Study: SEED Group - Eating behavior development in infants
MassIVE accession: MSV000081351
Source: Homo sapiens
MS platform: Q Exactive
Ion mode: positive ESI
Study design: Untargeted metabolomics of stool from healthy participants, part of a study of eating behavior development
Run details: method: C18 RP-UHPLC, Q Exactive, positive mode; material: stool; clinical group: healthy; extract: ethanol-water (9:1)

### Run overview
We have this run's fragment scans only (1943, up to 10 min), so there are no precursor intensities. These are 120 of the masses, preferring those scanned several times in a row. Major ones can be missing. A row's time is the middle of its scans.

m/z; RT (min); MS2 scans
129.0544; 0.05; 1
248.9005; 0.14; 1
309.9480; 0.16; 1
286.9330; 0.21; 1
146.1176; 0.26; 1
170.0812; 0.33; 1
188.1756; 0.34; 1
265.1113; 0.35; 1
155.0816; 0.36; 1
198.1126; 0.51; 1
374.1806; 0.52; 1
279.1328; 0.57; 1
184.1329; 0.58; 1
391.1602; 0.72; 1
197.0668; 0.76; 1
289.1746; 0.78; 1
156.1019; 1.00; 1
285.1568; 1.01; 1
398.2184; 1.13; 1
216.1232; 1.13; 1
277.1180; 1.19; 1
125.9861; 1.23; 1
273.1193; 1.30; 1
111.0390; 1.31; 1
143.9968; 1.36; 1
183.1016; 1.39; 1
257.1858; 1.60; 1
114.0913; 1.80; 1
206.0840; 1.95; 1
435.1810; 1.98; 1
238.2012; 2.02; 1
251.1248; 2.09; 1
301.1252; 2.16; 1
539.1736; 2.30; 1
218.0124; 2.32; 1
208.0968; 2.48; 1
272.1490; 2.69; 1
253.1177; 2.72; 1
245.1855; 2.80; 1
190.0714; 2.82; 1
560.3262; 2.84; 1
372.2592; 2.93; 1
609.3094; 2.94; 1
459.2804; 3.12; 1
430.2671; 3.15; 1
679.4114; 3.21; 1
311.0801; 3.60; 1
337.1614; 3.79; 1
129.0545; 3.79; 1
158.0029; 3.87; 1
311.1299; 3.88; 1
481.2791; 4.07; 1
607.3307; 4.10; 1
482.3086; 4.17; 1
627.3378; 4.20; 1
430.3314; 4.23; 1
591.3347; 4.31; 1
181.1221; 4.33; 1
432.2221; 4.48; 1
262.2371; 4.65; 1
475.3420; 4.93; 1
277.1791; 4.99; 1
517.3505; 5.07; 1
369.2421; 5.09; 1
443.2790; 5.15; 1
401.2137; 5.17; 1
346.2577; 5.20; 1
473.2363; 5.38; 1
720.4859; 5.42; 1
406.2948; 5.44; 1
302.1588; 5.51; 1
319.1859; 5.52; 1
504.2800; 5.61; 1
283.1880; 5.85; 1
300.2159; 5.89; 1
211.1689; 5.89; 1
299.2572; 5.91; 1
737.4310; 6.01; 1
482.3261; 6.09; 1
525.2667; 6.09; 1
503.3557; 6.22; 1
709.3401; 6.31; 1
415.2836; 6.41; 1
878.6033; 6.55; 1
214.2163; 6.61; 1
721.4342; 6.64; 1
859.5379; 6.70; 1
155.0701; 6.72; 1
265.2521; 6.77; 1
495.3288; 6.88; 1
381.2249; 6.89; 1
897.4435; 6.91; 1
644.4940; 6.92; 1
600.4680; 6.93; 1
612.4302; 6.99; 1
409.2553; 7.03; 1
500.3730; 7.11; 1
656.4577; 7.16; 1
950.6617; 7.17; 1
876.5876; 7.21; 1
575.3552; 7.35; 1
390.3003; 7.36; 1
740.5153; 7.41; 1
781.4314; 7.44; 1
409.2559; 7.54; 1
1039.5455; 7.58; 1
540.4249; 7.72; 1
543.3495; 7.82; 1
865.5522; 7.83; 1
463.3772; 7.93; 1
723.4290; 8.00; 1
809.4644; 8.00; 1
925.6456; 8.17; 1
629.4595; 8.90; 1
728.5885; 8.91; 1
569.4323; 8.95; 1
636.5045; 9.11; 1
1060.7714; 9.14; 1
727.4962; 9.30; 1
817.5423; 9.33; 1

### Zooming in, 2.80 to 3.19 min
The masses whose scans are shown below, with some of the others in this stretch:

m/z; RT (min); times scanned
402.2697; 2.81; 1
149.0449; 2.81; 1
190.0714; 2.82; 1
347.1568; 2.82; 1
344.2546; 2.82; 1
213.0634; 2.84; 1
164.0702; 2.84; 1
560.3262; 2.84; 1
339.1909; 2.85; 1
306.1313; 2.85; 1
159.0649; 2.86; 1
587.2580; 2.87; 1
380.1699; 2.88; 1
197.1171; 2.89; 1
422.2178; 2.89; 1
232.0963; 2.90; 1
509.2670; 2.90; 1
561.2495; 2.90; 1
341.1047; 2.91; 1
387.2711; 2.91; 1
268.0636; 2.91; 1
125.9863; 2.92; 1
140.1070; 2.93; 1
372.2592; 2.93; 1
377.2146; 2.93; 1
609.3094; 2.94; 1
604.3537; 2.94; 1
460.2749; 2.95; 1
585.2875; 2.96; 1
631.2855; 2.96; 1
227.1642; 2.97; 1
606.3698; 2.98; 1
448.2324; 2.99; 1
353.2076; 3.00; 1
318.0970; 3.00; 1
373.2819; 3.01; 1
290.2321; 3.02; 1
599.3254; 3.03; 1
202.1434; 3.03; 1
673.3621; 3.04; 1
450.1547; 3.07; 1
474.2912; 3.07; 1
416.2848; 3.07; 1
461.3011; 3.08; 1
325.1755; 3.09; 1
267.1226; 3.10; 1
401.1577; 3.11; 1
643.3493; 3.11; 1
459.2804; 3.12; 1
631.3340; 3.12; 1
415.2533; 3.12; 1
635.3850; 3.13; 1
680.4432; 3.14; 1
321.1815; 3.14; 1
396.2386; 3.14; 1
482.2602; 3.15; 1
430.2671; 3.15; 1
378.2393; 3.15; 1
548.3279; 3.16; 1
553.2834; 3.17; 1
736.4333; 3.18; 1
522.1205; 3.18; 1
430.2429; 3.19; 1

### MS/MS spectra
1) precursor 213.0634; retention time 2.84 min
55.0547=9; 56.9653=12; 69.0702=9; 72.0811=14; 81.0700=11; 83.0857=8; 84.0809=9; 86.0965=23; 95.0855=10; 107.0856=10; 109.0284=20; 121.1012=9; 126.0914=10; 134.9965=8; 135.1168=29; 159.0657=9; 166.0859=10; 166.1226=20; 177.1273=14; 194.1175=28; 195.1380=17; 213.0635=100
By mass alone: 81.0700 C6H9+, 72.0811 C4H10N+, 55.0547 C4H7+.

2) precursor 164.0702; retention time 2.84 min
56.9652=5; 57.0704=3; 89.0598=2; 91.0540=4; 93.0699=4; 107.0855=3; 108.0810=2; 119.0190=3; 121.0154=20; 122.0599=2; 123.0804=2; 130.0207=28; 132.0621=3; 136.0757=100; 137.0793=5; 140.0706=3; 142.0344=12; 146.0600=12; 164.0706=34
The ion is C9H10NO2+. Estimated probability 0.99.
Peak assignments: 164.0706 precursor; 146.0600 C9H8NO+ (loss of H2O); 136.0757 C8H10NO+ (loss of CO)

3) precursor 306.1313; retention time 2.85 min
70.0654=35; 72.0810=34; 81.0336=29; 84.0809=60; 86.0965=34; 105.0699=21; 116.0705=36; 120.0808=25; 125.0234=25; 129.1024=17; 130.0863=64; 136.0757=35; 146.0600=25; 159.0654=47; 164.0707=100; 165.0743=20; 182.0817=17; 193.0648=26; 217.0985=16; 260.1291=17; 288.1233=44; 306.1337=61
By mass alone: 130.0863 C6H12NO2+, 129.1024 C6H13N2O+, 125.0234 C6H5O3+, 120.0808 C8H10N+, 116.0705 C5H10NO2+, 105.0699 C8H9+, 86.0965 C5H12N+, 84.0809 C5H10N+, 81.0336 C5H5O+, 72.0810 C4H10N+, 70.0654 C4H8N+. Often a marker: 120.0808 (phenylalanine immonium), 86.0965 (leucine or isoleucine immonium), 84.0809 (lysine or pipecolate immonium); isomers are possible. Formula candidates: C14H21NNaO5+ 0.18.

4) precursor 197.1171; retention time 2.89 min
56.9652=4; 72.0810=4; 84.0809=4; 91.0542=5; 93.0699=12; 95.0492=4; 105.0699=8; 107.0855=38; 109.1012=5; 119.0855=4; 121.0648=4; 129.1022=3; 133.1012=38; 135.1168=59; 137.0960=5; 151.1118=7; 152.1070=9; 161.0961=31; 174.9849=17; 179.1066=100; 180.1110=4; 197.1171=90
[M+H]+ of Loliolide (C11H16O3); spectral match. CC1(C)CC(O)CC2(C)OC(=O)C=C12.
Peak assignments: 197.1171 precursor; 179.1066 C11H15O2+ (loss of H2O); 161.0961 C11H13O+ (loss of 2 H2O); 151.1118 C10H15O+ (loss of CH2O2); 137.0960 C9H13O+ (loss of C2H4O2); 135.1168 C10H15+ (loss of CH2O3); 133.1012 C10H13+ (loss of CH2O2 + H2O); 121.0648 C8H9O+ (loss of C3H8O2); 119.0855 C9H11+ (loss of C2H6O3); 109.1012 C8H13+ (loss of C3H4O3); 107.0855 C8H11+ (loss of C3H6O3); 105.0699 C8H9+ (loss of C3H8O3); 95.0492 C6H7O+; 93.0699 C7H9+; 91.0542 C7H7+

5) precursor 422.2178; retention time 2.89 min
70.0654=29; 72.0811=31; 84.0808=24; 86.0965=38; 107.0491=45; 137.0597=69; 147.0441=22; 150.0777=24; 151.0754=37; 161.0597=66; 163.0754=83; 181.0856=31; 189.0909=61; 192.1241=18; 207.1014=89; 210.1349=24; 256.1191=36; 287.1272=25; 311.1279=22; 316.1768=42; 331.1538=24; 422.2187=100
The ion is C22H32NO7+. Estimated probability 0.99.
Peak assignments: 422.2187 precursor; 331.1538 C19H23O5+ (loss of C3H9NO2); 316.1768 C15H26NO6+; 311.1279 C19H19O4+; 287.1272 C17H19O4+; 256.1191 C12H18NO5+; 207.1014 C12H15O3+; 192.1241 C8H18NO4+; 189.0909 C12H13O2+; 181.0856 C10H13O3+; 163.0754 C10H11O2+; 161.0597 C10H9O2+; 151.0754 C9H11O2+; 147.0441 C9H7O2+; 137.0597 C8H9O2+; 107.0491 C7H7O+

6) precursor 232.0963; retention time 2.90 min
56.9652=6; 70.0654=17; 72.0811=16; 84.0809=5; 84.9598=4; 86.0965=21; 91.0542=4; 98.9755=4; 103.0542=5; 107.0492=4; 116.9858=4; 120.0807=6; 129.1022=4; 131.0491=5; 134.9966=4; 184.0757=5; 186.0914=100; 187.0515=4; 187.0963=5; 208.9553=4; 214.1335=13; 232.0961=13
The ion is C13H14NO3+. Estimated probability 0.98.
Peak assignments: 232.0961 precursor; 186.0914 C12H12NO+ (loss of CH2O2); 184.0757 C12H10NO+ (loss of CH4O2); 131.0491 C9H7O+; 120.0807 C8H10N+; 103.0542 C8H7+; 84.0809 C5H10N+; 70.0654 C4H8N+
Ranked candidates for C13H13NO3 [M+H]+: O=C(O)C(Cc1ccccc1)N1CC=CC1=O (in silico) 0.14; 2-(furan-2-ylamino)-3-phenylpropanoic acid, O=C(O)C(Cc1ccccc1)Nc1ccco1 0.10; something else 0.76

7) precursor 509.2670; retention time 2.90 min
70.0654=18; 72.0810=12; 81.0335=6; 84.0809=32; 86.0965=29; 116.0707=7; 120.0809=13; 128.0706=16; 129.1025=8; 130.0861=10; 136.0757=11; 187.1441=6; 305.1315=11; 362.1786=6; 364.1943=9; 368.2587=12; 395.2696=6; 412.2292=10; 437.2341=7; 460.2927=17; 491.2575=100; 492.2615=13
Neutral losses: H2O to 491.2575. Formula candidates: C26H41N2O6S+ 0.66. Top candidate: [M+H]+ of C26H40N2O6S. If C26H41N2O6S+: assigned ions: 491.2575 C26H39N2O5S+, 437.2341 C24H37O5S+, 412.2292 C25H34NO2S+, 395.2696 C25H35N2O2+, 368.2587 C24H34NO2+, 364.1943 C20H30NO3S+, 362.1786 C20H28NO3S+, 305.1315 C16H21N2O2S+, 187.1441 C9H19N2O2+, 136.0757 C8H10NO+, 130.0861 C6H12NO2+, 129.1025 C6H13N2O+, 128.0706 C6H10NO2+, 120.0809 C8H10N+, 116.0707 C5H10NO2+, 86.0965 C5H12N+, 84.0809 C5H10N+, 81.0335 C5H5O+, 72.0810 C4H10N+, 70.0654 C4H8N+.

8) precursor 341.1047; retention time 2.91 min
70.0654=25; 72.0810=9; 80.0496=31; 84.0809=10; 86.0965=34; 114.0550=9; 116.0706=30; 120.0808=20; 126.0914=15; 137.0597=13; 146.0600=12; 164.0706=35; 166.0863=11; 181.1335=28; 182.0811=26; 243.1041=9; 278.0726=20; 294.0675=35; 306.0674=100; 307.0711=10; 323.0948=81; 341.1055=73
Best ion formula, uncertain: C19H18ClN2O2+. Estimated probability 0.58.
Peak assignments: 341.1055 precursor; 323.0948 C19H16ClN2O+ (loss of H2O); 306.0674 C19H13ClNO+ (loss of H2O + NH3); 294.0675 C18H13ClNO+ (loss of CH5NO); 278.0726 C18H13ClN+ (loss of CH5NO2); 166.0863 C9H12NO2+; 164.0706 C9H10NO2+; 146.0600 C9H8NO+; 137.0597 C8H9O2+; 126.0914 C7H12NO+; 120.0808 C8H10N+; 116.0706 C5H10NO2+; 114.0550 C5H8NO2+; 86.0965 C5H12N+; 84.0809 C5H10N+; 80.0496 C5H6N+; 72.0810 C4H10N+; 70.0654 C4H8N+
Ranked candidates for C19H17ClN2O2 [M+H]+: O=C1Cc2cccnc2C(=C2CCNCC2O)c2ccc(Cl)cc21 (in silico) 0.14; something else 0.86

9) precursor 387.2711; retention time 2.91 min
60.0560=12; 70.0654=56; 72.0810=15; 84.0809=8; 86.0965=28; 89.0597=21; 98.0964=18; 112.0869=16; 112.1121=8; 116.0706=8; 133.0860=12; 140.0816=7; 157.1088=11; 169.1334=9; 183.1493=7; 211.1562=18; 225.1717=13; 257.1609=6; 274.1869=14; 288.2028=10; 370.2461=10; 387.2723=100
C17H35N6O4+; most likely C17H34N6O4 as [M+H]+. No structure assigned. Estimated probability 0.99.
Peak assignments: 387.2723 precursor; 370.2461 C17H32N5O4+ (loss of NH3); 288.2028 C12H26N5O3+ (loss of C5H9NO); 274.1869 C11H24N5O3+; 257.1609 C11H21N4O3+; 225.1717 C11H21N4O+; 211.1562 C10H19N4O+; 183.1493 C10H19N2O+; 169.1334 C9H17N2O+; 157.1088 C6H13N4O+; 140.0816 C6H10N3O+; 116.0706 C5H10NO2+; 112.1121 C7H14N+; 112.0869 C5H10N3+; 98.0964 C6H12N+; 86.0965 C5H12N+; 84.0809 C5H10N+; 72.0810 C4H10N+; 70.0654 C4H8N+

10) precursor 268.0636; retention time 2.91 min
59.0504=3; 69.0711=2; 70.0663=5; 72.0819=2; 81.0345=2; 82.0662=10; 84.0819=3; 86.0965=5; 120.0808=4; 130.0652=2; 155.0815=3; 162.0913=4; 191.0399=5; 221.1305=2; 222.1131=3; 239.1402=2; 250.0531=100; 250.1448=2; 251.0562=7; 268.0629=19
C12H14NO4S+; most likely C12H13NO4S as [M+H]+. No structure assigned. Estimated probability 0.90.
Peak assignments: 268.0629 precursor; 250.0531 C12H12NO3S+ (loss of H2O); 120.0808 C8H10N+

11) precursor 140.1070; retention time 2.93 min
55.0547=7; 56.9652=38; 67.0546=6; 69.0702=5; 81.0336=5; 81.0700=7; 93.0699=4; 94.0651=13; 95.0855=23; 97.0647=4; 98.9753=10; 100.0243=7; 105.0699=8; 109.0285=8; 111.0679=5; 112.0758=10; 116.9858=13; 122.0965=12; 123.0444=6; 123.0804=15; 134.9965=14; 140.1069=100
The ion is C8H14NO+. This scan alone may not settle the call. Estimated probability 0.95.
Peak assignments: 140.1069 precursor; 123.0804 C8H11O+ (loss of NH3); 122.0965 C8H12N+ (loss of H2O); 112.0758 C6H10NO+ (loss of C2H4); 105.0699 C8H9+ (loss of H2O + NH3); 97.0647 C6H9O+ (loss of C2H5N); 95.0855 C7H11+ (loss of CH3NO); 94.0651 C6H8N+ (loss of C2H6O); 93.0699 C7H9+ (loss of CH5NO); 81.0700 C6H9+ (loss of C2H5NO); 81.0336 C5H5O+ (loss of C3H9N); 69.0702 C5H9+ (loss of C3H5NO); 67.0546 C5H7+ (loss of C3H7NO); 55.0547 C4H7+ (loss of C4H7NO)
Ranked candidates for C8H13NO [M+H]+: 4,4-dimethyl-2,3-dihydro-1H-azepin-7-one, CC1(C)C=CC(=O)NCC1 0.07; something else 0.93

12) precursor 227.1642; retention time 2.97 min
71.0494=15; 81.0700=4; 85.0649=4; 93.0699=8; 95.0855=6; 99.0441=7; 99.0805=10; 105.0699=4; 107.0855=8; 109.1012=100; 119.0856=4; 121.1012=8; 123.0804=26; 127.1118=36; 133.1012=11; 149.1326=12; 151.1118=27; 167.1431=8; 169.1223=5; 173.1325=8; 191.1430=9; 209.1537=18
C13H23O3+; most likely C13H22O3 as [M+H]+. No structure assigned. Estimated probability 0.90.
Peak assignments: 209.1537 C13H21O2+ (loss of H2O); 191.1430 C13H19O+ (loss of 2 H2O); 173.1325 C13H17+ (loss of 3 H2O); 169.1223 C10H17O2+ (loss of C3H6O); 167.1431 C11H19O+ (loss of C2H4O2); 151.1118 C10H15O+ (loss of C3H8O2); 149.1326 C11H17+ (loss of C2H6O3); 133.1012 C10H13+; 127.1118 C8H15O+; 123.0804 C8H11O+; 119.0856 C9H11+; 109.1012 C8H13+; 107.0855 C8H11+; 105.0699 C8H9+; 99.0805 C6H11O+; 99.0441 C5H7O2+; 95.0855 C7H11+; 93.0699 C7H9+; 85.0649 C5H9O+; 81.0700 C6H9+; 71.0494 C4H7O+
Ranked candidates for C13H22O3 [M+H]+: 6,6-dimethyl-2,5,10-undecanetrione, CC(=O)CCCC(C)(C)C(=O)CCC(C)=O 0.19; something else 0.81

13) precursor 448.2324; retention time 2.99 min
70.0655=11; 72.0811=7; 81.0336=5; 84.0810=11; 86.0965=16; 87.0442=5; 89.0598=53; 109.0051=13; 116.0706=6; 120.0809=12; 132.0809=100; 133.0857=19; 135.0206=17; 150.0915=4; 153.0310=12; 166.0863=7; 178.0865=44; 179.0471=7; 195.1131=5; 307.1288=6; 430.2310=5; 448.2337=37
By mass alone: 132.0809 C9H10N+, 120.0809 C8H10N+, 116.0706 C5H10NO2+, 89.0598 C4H9O2+, 87.0442 C4H7O2+, 86.0965 C5H12N+, 84.0810 C5H10N+, 81.0336 C5H5O+, 72.0811 C4H10N+, 70.0655 C4H8N+. Often a marker: 89.0598 (polyethylene glycol unit), 86.0965 (leucine or isoleucine immonium); isomers are possible.

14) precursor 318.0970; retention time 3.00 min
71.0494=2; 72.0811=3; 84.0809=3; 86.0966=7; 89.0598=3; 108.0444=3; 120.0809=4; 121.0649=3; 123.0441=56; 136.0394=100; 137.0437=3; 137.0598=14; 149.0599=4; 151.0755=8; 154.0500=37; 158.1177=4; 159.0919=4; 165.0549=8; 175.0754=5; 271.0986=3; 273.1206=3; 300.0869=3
C16H16NO6+; most likely C16H15NO6 as [M+H]+. No structure assigned. Estimated probability 0.97.
Peak assignments: 175.0754 C11H11O2+; 165.0549 C9H9O3+; 154.0500 C7H8NO3+; 151.0755 C9H11O2+; 149.0599 C9H9O2+; 137.0598 C8H9O2+; 136.0394 C7H6NO2+; 123.0441 C7H7O2+

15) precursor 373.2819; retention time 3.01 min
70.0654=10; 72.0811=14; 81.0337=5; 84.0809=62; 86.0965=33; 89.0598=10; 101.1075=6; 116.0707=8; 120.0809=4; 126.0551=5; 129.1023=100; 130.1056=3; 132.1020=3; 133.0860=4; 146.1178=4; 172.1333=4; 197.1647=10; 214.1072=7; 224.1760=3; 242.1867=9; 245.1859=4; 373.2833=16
Tentatively Lys-Ile-Leu, CCC(C)C(NC(=O)C(N)CCCCN)C(=O)NC(CC(C)C)C(=O)O or a related isomer (C18H36N4O4, [M+H]+). Estimated probability 0.52. Class: Polypeptides.
Peak assignments: 373.2833 precursor; 242.1867 C12H24N3O2+; 214.1072 C10H16NO4+; 197.1647 C11H21N2O+; 146.1178 C7H16NO2+; 129.1023 C6H13N2O+; 126.0551 C6H8NO2+; 120.0809 C8H10N+; 116.0707 C5H10NO2+; 101.1075 C5H13N2+; 86.0965 C5H12N+; 84.0809 C5H10N+; 81.0337 C5H5O+; 72.0811 C4H10N+; 70.0654 C4H8N+

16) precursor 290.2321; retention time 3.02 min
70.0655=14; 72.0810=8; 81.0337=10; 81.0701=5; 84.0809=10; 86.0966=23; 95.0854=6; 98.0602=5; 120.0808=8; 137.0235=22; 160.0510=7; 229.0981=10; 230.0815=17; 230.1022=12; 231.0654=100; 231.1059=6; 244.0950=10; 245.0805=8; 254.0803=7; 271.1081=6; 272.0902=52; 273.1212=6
The ion is C15H32NO4+. This scan alone may not settle the call. Much of the strong signal is not assigned to this ion.

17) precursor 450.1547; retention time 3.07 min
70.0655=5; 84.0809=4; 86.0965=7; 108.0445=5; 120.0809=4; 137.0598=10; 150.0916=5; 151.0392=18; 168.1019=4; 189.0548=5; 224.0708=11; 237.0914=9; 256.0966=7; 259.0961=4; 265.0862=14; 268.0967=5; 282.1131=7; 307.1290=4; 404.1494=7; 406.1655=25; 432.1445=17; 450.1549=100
C25H24NO7+; most likely C25H23NO7 as [M+H]+. No structure assigned. Estimated probability 0.92.
Peak assignments: 450.1549 precursor; 432.1445 C25H22NO6+ (loss of H2O); 406.1655 C24H24NO5+ (loss of CO2); 404.1494 C24H22NO5+ (loss of CH2O2); 282.1131 C17H16NO3+; 268.0967 C16H14NO3+; 265.0862 C17H13O3+; 259.0961 C15H15O4+; 256.0966 C15H14NO3+; 237.0914 C16H13O2+; 224.0708 C14H10NO2+; 189.0548 C11H9O3+; 168.1019 C9H14NO2+; 151.0392 C8H7O3+; 150.0916 C9H12NO+; 137.0598 C8H9O2+; 120.0809 C8H10N+; 108.0445 C6H6NO+; 86.0965 C5H12N+; 84.0809 C5H10N+; 70.0655 C4H8N+

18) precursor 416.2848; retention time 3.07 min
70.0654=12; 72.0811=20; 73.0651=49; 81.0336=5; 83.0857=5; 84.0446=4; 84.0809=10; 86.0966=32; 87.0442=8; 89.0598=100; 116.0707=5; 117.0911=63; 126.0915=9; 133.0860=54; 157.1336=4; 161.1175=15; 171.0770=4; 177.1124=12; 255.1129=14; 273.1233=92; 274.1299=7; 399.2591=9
The ion is C18H42NO9+. Estimated probability 0.99.
Peak assignments: 399.2591 C18H39O9+ (loss of NH3); 177.1124 C8H17O4+; 161.1175 C8H17O3+; 133.0860 C6H13O3+; 117.0911 C6H13O2+; 89.0598 C4H9O2+; 87.0442 C4H7O2+; 83.0857 C6H11+; 81.0336 C5H5O+; 73.0651 C4H9O+

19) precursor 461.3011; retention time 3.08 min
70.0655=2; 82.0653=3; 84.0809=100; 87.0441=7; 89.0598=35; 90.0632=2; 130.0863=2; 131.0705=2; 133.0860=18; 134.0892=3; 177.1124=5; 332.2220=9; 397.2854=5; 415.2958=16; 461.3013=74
Neutral losses: CH2O2 to 415.2958. By mass alone: 133.0860 C6H13O3+, 89.0598 C4H9O2+, 87.0441 C4H7O2+, 84.0809 C5H10N+. Often a marker: 133.0860 (polyethylene glycol unit), 89.0598 (polyethylene glycol unit), 84.0809 (lysine or pipecolate immonium); isomers are possible.

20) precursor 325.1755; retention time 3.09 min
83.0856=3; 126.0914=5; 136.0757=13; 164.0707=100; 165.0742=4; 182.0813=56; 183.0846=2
Best ion formula, uncertain: C16H25N2O5+. This ion alone may not settle the call. Estimated probability 0.78.
Peak assignments: 182.0813 C9H12NO3+; 164.0707 C9H10NO2+; 136.0757 C8H10NO+; 126.0914 C7H12NO+

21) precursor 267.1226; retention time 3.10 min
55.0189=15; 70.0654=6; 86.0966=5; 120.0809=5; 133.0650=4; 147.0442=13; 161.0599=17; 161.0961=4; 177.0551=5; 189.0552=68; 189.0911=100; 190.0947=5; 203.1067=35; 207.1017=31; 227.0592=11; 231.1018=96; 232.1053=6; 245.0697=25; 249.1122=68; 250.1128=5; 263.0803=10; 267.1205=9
C14H19O5+; most likely C14H18O5 as [M+H]+. No structure assigned. Estimated probability 0.95.
Peak assignments: 267.1205 precursor; 249.1122 C14H17O4+ (loss of H2O); 231.1018 C14H15O3+ (loss of 2 H2O); 207.1017 C12H15O3+ (loss of C2H4O2); 203.1067 C13H15O2+ (loss of CH2O2 + H2O); 189.0911 C12H13O2+ (loss of C2H6O3); 189.0552 C11H9O3+; 177.0551 C10H9O3+ (loss of C4H10O2); 161.0961 C11H13O+; 161.0599 C10H9O2+; 147.0442 C9H7O2+
Ranked candidates for C14H18O5 [M+H]+: CC(C)(O)C1Cc2c(ccc(CCC(=O)O)c2O)O1 0.17; CC(C)(O)C1Cc2ccc(CCC(=O)O)c(O)c2O1 0.06; CC(C)(O)C1Cc2cc(CCC(=O)O)c(O)cc2O1 (in silico) 0.04; CC1(C)Oc2cc(O)c(CCC(=O)O)cc2CC1O 0.04; something else 0.69

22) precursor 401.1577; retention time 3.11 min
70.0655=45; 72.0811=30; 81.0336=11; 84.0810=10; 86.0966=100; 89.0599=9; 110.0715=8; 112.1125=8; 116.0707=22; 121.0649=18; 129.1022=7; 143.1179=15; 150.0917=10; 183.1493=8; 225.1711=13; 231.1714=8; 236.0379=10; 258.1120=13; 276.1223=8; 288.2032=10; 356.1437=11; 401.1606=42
By mass alone: 150.0917 C9H12NO+, 143.1179 C7H15N2O+, 121.0649 C8H9O+, 116.0707 C5H10NO2+, 112.1125 C7H14N+, 89.0599 C4H9O2+, 86.0966 C5H12N+, 84.0810 C5H10N+, 81.0336 C5H5O+, 72.0811 C4H10N+, 70.0655 C4H8N+. Often a marker: 86.0966 (leucine or isoleucine immonium), 70.0655 (proline immonium); isomers are possible.

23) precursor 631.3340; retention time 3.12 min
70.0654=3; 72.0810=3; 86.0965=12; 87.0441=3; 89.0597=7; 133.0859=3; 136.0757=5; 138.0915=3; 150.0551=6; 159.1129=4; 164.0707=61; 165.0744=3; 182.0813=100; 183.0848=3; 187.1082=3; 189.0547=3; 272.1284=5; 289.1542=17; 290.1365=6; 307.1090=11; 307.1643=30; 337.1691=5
By mass alone: 89.0597 C4H9O2+, 86.0965 C5H12N+.

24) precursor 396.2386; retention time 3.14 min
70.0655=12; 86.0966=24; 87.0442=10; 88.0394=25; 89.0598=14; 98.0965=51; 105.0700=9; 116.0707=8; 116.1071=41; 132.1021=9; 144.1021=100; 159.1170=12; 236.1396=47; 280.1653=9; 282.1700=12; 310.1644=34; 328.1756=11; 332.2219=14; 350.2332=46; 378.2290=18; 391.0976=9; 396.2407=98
C21H34NO6+; most likely C21H33NO6 as [M+H]+. No structure assigned. Estimated probability 0.96.
Peak assignments: 396.2407 precursor; 378.2290 C21H32NO5+ (loss of H2O); 350.2332 C20H32NO4+ (loss of CH2O2); 332.2219 C20H30NO3+ (loss of CH2O2 + H2O); 328.1756 C16H26NO6+ (loss of C5H8); 310.1644 C16H24NO5+ (loss of C5H10O); 282.1700 C15H24NO4+; 236.1396 C14H20O3+•; 159.1170 C12H15+; 144.1021 C7H14NO2+; 132.1021 C6H14NO2+; 116.1071 C6H14NO+; 116.0707 C5H10NO2+; 105.0700 C8H9+; 98.0965 C6H12N+; 88.0394 C3H6NO2+; 87.0442 C4H7O2+; 86.0966 C5H12N+; 70.0655 C4H8N+
Ranked candidates for C21H33NO6 [M+H]+: C=C1CC(O)C2C(CNC(C(=O)O)C(C)CC)C(=O)OC2C2C1CC(O)C2C (in silico) 0.10; something else 0.90

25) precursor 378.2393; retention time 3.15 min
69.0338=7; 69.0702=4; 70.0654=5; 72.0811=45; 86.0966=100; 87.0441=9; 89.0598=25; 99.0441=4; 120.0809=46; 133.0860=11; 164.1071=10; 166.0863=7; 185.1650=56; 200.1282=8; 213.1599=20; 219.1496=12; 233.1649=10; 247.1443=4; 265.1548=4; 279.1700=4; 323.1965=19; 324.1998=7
C20H32N3O4+; most likely C20H31N3O4 as [M+H]+. No structure assigned. Estimated probability 0.95.
Peak assignments: 323.1965 C17H27N2O4+ (loss of C3H5N); 233.1649 C14H21N2O+; 219.1496 C13H19N2O+; 213.1599 C11H21N2O2+; 200.1282 C10H18NO3+; 185.1650 C10H21N2O+; 166.0863 C9H12NO2+; 164.1071 C10H14NO+; 120.0809 C8H10N+; 87.0441 C4H7O2+; 86.0966 C5H12N+; 72.0811 C4H10N+; 70.0654 C4H8N+; 69.0338 C4H5O+
Ranked candidates for C20H31N3O4 [M+H]+: Val-Leu-Phe, CC(C)CC(NC(=O)C(N)C(C)C)C(=O)NC(Cc1ccccc1)C(=O)O 0.19; Val-Ile-Phe, CCC(C)C(NC(=O)C(N)C(C)C)C(=O)NC(Cc1ccccc1)C(=O)O 0.08; something else 0.73

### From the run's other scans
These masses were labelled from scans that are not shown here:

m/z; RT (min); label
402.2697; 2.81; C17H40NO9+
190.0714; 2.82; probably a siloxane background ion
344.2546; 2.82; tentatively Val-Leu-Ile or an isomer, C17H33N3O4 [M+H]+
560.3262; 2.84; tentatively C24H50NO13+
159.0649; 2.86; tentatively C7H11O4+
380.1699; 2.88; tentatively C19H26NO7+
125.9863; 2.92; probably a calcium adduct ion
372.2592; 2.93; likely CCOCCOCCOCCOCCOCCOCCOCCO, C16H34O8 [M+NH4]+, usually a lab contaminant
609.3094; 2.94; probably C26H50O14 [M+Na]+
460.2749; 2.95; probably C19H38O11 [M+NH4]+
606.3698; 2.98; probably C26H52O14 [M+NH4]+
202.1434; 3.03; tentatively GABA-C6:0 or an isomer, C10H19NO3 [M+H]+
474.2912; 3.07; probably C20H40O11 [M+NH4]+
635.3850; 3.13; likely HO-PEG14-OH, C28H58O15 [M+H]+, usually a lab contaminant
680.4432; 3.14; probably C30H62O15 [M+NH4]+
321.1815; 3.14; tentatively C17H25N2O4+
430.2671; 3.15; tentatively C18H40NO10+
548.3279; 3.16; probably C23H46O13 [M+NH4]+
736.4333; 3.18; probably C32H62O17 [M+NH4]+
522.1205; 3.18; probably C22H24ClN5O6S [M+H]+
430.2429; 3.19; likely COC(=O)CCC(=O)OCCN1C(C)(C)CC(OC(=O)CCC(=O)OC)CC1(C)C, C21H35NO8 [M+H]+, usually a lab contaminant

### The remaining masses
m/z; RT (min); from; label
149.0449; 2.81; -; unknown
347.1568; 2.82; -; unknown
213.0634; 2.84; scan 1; unknown
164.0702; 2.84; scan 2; C9H10NO2+
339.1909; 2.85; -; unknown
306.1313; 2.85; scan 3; unknown
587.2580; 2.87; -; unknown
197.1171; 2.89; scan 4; putatively Loliolide, C11H16O3 [M+H]+
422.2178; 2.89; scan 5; C22H32NO7+
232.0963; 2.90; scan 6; C13H14NO3+
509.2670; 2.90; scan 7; unknown
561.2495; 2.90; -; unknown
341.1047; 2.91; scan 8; tentatively C19H18ClN2O2+
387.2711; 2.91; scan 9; probably C17H34N6O4 [M+H]+
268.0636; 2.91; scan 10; probably C12H13NO4S [M+H]+
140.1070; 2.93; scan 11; probably C8H14NO+
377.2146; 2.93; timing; probably [M+Na]+ of the molecule that gives 372.2592 (likely CCOCCOCCOCCOCCOCCOCCOCCO), usually a lab contaminant
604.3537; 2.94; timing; probably [M+NH4]+ of the molecule that gives 609.3094 (C26H50O14)
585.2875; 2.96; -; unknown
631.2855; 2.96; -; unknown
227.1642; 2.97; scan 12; probably C13H22O3 [M+H]+
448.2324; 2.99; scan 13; unknown
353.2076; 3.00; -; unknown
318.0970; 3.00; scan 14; probably C16H15NO6 [M+H]+
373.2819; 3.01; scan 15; tentatively Lys-Ile-Leu or an isomer, C18H36N4O4 [M+H]+
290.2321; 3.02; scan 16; probably C15H32NO4+ (the spectrum may be mixed)
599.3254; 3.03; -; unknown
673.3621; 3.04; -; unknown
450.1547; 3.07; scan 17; probably C25H23NO7 [M+H]+
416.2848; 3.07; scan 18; C18H42NO9+
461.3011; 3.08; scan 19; unknown
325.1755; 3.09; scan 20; tentatively C16H25N2O5+
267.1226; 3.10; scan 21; probably C14H18O5 [M+H]+
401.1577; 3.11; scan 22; unknown
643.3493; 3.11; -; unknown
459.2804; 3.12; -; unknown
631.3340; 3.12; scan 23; unknown
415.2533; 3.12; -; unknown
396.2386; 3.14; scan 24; probably C21H33NO6 [M+H]+
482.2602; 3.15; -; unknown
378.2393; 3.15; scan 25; probably C20H31N3O4 [M+H]+
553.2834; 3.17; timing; probably [M+Na]+ of the molecule that gives 548.3279 (C23H46O13)

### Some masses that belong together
- At 2.93 min, 2 masses probably come from one molecule, likely CCOCCOCCOCCOCCOCCOCCOCCO (C16H34O8), usually a lab contaminant: 372.2592 [M+NH4]+ and 377.2146 [M+Na]+.
- At 2.94 min, 2 masses probably come from one molecule, C26H50O14: 609.3094 [M+Na]+ and 604.3537 [M+NH4]+.
- At 3.16 min, 2 masses probably come from one molecule, C23H46O13: 548.3279 [M+NH4]+ and 553.2834 [M+Na]+.